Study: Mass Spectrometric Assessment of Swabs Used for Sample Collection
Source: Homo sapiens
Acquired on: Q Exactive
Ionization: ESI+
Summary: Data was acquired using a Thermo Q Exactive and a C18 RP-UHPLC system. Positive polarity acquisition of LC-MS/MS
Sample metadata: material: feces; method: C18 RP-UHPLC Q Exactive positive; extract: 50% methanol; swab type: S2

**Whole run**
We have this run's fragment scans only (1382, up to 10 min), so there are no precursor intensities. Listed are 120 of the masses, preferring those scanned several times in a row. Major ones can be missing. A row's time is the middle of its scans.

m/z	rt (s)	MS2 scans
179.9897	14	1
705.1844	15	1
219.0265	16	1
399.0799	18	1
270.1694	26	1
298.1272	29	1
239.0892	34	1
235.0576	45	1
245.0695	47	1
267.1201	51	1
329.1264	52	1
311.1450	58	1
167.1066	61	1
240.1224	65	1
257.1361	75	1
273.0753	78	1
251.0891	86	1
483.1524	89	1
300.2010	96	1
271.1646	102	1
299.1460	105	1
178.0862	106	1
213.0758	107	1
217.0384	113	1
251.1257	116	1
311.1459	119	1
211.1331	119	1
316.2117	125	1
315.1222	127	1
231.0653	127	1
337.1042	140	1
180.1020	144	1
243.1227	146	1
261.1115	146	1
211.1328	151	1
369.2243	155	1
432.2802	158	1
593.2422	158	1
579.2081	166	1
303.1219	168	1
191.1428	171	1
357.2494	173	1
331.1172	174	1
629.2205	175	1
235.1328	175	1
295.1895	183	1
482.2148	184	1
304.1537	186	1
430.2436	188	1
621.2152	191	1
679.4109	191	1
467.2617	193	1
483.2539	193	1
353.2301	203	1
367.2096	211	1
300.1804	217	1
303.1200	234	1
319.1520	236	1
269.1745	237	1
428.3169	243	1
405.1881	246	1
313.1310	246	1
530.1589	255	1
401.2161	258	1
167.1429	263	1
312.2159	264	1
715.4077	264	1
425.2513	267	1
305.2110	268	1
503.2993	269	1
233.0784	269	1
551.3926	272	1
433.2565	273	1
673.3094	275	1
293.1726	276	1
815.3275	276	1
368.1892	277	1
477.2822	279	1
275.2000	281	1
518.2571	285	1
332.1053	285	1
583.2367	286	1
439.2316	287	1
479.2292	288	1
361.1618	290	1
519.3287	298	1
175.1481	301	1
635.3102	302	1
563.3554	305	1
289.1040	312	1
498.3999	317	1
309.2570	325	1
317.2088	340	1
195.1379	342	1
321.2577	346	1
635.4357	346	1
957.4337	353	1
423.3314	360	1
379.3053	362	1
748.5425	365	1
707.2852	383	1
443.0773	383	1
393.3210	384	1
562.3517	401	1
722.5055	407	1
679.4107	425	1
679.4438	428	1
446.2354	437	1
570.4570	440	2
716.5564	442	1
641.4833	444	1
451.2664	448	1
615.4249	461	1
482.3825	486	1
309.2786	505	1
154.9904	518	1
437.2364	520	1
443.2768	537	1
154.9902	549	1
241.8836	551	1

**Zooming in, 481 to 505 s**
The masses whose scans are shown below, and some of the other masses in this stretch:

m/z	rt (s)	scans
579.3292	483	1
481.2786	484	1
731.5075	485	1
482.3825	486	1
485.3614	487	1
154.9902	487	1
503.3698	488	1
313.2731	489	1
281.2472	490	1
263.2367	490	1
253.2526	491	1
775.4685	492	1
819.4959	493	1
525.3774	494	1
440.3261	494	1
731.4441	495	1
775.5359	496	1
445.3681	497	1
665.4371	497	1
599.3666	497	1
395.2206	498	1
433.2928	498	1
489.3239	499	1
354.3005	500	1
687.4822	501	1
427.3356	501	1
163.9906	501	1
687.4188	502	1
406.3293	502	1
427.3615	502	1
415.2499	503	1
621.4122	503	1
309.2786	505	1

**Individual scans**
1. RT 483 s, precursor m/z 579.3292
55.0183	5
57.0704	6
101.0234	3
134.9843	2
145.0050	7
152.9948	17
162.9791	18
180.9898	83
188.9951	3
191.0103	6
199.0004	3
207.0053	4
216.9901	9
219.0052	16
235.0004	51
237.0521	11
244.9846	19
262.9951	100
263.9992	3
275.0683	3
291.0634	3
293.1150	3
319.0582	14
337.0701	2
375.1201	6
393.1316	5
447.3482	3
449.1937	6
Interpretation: Best ion formula, uncertain: C28H52O10P+. (p = 0.67).
Peak assignments: 55.0183 C3H3O+; 57.0704 C4H9+; 145.0050 C5H6O3P+; 152.9948 C3H6O5P+; 162.9791 C4H4O5P+; 180.9898 C4H6O6P+; 191.0103 C6H8O5P+; 207.0053 C6H8O6P+; 216.9901 C7H6O6P+; 219.0052 C7H8O6P+; 235.0004 C7H8O7P+; 237.0521 C8H14O6P+; 244.9846 C8H6O7P+; 262.9951 C8H8O8P+; 393.1316 C16H26O9P+; 449.1937 C20H34O9P+

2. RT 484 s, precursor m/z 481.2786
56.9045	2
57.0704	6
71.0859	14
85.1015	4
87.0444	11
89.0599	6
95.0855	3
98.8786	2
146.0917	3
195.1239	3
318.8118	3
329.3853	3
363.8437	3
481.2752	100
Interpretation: Best ion formula, uncertain: C24H42NaO8+. This ion alone may not settle the call. (p = 0.67).
Peak assignments: 57.0704 C4H9+; 71.0859 C5H11+; 85.1015 C6H13+; 87.0444 C4H7O2+; 89.0599 C4H9O2+; 95.0855 C7H11+; 481.2752 precursor

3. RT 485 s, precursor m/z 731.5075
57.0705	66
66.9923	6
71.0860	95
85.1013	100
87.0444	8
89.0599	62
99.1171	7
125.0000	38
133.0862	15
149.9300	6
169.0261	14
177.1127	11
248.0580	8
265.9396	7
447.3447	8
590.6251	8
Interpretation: [M+H]+ of C36H75O12P; a weak lead is CCCCCCCCCCOCCOCCOCCOCCOP(=O)(O)OCCOCCOCCOCCOCCCCCCCCCC or something close to it. (p = 0.64).
Peak assignments: 57.0705 C4H9+; 71.0860 C5H11+; 85.1013 C6H13+; 87.0444 C4H7O2+; 89.0599 C4H9O2+; 99.1171 C7H15+; 125.0000 C2H6O4P+; 133.0862 C6H13O3+; 169.0261 C4H10O5P+; 177.1127 C8H17O4+

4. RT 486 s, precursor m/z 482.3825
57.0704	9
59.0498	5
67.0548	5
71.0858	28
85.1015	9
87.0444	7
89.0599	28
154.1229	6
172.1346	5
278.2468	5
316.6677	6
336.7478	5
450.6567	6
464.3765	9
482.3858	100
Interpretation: Best ion formula, uncertain: C28H52NO5+. A better scan would help confirm this. (p = 0.87).
Peak assignments: 57.0704 C4H9+; 59.0498 C3H7O+; 67.0548 C5H7+; 71.0858 C5H11+; 85.1015 C6H13+; 87.0444 C4H7O2+; 154.1229 C9H16NO+; 482.3858 precursor

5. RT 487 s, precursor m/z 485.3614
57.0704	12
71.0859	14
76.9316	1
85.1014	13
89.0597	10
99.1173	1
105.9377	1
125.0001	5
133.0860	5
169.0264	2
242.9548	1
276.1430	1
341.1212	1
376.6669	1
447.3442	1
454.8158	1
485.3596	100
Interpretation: By mass alone: 133.0860 C6H13O3+, 99.1173 C7H15+, 89.0597 C4H9O2+, 85.1014 C6H13+, 71.0859 C5H11+, 57.0704 C4H9+.

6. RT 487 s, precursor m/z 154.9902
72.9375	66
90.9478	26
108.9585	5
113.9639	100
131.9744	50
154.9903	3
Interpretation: Likely inorganic or metal-containing ion. (p = 0.80)

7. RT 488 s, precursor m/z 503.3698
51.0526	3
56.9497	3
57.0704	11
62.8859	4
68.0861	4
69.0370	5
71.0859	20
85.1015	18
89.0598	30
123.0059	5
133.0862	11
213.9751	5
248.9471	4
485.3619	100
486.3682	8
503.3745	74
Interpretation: By mass alone: 133.0862 C6H13O3+, 89.0598 C4H9O2+, 85.1015 C6H13+, 71.0859 C5H11+, 57.0704 C4H9+.

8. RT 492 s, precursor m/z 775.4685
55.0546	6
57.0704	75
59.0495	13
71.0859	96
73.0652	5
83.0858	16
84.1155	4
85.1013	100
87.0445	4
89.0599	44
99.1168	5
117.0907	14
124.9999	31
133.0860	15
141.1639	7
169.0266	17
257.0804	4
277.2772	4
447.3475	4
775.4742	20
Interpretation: By mass alone: 141.1639 C10H21+, 133.0860 C6H13O3+, 89.0599 C4H9O2+, 85.1013 C6H13+, 83.0858 C6H11+, 71.0859 C5H11+, 59.0495 C3H7O+, 57.0704 C4H9+, 55.0546 C4H7+.

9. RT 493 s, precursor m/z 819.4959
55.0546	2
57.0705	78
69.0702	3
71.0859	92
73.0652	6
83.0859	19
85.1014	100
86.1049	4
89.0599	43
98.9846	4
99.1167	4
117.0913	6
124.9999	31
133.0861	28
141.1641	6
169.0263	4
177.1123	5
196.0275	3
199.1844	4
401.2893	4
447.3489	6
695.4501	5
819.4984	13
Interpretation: By mass alone: 141.1641 C10H21+, 133.0861 C6H13O3+, 117.0913 C6H13O2+, 89.0599 C4H9O2+, 85.1014 C6H13+, 83.0859 C6H11+, 73.0652 C4H9O+, 71.0859 C5H11+, 57.0705 C4H9+.

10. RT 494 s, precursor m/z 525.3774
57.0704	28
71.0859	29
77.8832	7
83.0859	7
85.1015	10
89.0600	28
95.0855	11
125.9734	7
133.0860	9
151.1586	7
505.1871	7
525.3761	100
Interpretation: Tentative formulas, best first: C30H53O7+ 0.82. The first would be C30H52O7 as [M+H]+. Assuming C30H53O7+: peaks explained: 95.0855 C7H11+, 85.1015 C6H13+, 83.0859 C6H11+, 71.0859 C5H11+, 57.0704 C4H9+.

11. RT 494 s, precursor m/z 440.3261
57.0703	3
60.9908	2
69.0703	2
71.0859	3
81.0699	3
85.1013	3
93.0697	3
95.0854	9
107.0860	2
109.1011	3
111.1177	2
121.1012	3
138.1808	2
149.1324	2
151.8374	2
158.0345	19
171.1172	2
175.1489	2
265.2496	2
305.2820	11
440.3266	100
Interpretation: Tentative formulas, best first: C27H42N3O2+ 0.36. By mass alone: 171.1172 C13H15+, 149.1324 C11H17+, 121.1012 C9H13+, 109.1011 C8H13+, 107.0860 C8H11+, 95.0854 C7H11+, 93.0697 C7H9+, 85.1013 C6H13+, 81.0699 C6H9+, 71.0859 C5H11+, 69.0703 C5H9+, 57.0703 C4H9+.

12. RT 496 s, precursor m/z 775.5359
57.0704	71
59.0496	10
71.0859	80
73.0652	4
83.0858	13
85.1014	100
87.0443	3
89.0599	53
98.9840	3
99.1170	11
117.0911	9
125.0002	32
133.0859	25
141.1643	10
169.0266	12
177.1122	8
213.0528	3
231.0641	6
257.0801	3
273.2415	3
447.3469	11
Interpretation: By mass alone: 141.1643 C10H21+, 133.0859 C6H13O3+, 117.0911 C6H13O2+, 99.1170 C7H15+, 89.0599 C4H9O2+, 85.1014 C6H13+, 83.0858 C6H11+, 71.0859 C5H11+, 59.0496 C3H7O+, 57.0704 C4H9+.

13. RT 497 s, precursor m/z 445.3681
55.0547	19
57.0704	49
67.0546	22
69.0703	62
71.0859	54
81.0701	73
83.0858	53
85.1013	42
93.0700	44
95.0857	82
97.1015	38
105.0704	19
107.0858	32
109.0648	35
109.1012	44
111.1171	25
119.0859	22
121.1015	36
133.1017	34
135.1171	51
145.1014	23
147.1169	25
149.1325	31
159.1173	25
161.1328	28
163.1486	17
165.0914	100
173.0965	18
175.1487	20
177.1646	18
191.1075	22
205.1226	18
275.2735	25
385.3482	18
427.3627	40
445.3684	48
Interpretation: Best ion formula, uncertain: C29H49O3+. (p = 0.80).
Peak assignments: 55.0547 C4H7+; 57.0704 C4H9+; 67.0546 C5H7+; 69.0703 C5H9+; 71.0859 C5H11+; 81.0701 C6H9+; 83.0858 C6H11+; 85.1013 C6H13+; 93.0700 C7H9+; 95.0857 C7H11+; 97.1015 C7H13+; 105.0704 C8H9+; 107.0858 C8H11+; 109.0648 C7H9O+; 109.1012 C8H13+; 111.1171 C8H15+; 119.0859 C9H11+; 121.1015 C9H13+; 133.1017 C10H13+; 135.1171 C10H15+; 145.1014 C11H13+; 147.1169 C11H15+; 149.1325 C11H17+; 159.1173 C12H15+; 161.1328 C12H17+; 163.1486 C12H19+; 165.0914 C10H13O2+; 173.0965 C12H13O+; 175.1487 C13H19+; 177.1646 C13H21+; 191.1075 C12H15O2+; 205.1226 C13H17O2+; 275.2735 C20H35+; 385.3482 C27H45O+; 445.3684 precursor

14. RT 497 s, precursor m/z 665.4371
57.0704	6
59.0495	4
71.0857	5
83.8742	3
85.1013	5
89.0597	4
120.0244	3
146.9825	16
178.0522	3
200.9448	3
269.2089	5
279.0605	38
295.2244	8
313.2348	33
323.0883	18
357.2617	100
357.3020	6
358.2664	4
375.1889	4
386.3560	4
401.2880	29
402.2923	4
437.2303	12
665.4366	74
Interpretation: By mass alone: 71.0857 C5H11+, 57.0704 C4H9+.

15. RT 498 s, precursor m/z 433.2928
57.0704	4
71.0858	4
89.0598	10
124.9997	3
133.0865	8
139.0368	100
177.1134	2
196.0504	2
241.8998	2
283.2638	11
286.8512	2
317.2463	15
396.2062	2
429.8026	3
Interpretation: Tentative formulas, best first: C24H42NaO5+ 0.30. By mass alone: 133.0865 C6H13O3+, 89.0598 C4H9O2+.

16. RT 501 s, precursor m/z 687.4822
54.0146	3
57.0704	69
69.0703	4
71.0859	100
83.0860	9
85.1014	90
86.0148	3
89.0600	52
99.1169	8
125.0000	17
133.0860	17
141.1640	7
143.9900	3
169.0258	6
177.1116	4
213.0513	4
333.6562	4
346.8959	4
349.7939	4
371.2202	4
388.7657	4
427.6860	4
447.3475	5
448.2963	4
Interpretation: Tentative formulas, best first: C33H73N2O8P2+ 0.33. By mass alone: 141.1640 C10H21+, 133.0860 C6H13O3+, 99.1169 C7H15+, 89.0600 C4H9O2+, 85.1014 C6H13+, 83.0860 C6H11+, 71.0859 C5H11+, 57.0704 C4H9+.

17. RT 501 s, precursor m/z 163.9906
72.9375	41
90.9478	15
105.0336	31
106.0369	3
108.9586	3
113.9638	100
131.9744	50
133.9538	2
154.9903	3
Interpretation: Likely inorganic or metal-containing ion. (p = 0.80)

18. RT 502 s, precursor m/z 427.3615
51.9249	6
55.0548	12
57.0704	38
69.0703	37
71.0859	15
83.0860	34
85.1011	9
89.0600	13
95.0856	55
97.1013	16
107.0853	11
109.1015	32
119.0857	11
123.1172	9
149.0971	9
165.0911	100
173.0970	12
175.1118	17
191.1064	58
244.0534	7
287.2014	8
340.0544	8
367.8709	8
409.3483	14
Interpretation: By mass alone: 123.1172 C9H15+, 119.0857 C9H11+, 109.1015 C8H13+, 107.0853 C8H11+, 97.1013 C7H13+, 95.0856 C7H11+, 89.0600 C4H9O2+, 85.1011 C6H13+, 83.0860 C6H11+, 71.0859 C5H11+, 69.0703 C5H9+, 57.0704 C4H9+, 55.0548 C4H7+.

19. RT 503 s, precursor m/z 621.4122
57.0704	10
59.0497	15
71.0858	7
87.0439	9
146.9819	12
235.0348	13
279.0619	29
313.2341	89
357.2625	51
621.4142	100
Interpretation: Best ion formula, uncertain: C30H63NaO9P+. (p = 0.68).
Peak assignments: 57.0704 C4H9+; 59.0497 C3H7O+; 71.0858 C5H11+; 87.0439 C4H7O2+; 146.9819 C2H5NaO4P+; 235.0348 C6H13NaO6P+; 313.2341 C16H34NaO4+; 621.4142 precursor

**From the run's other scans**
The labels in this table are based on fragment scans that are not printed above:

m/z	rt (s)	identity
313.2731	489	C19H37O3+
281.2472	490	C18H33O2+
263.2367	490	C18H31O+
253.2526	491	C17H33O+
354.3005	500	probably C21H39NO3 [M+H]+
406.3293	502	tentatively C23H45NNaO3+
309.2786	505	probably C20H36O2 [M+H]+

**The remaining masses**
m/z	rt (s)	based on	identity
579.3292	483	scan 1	tentatively C28H52O10P+
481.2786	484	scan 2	tentatively C24H42NaO8+
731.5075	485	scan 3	tentatively CCCCCCCCCCOCCOCCOCCOCCOP(=O)(O)OCCOCCOCCOCCOCCCCCCCCCC or an isomer, C36H75O12P [M+H]+, usually a lab contaminant
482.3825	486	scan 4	tentatively C28H52NO5+
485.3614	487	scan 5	unknown
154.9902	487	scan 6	probably an inorganic or metal-containing ion
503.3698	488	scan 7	unknown
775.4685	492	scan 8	unknown
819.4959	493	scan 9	unknown
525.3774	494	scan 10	unknown
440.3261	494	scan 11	unknown
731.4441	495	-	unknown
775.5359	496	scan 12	unknown
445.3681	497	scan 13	tentatively C29H49O3+
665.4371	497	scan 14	unknown
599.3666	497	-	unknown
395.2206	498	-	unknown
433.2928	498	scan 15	unknown
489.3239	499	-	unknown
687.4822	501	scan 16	unknown
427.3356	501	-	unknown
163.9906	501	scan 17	probably an inorganic or metal-containing ion
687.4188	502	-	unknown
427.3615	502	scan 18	unknown
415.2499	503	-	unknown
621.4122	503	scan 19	tentatively C30H63NaO9P+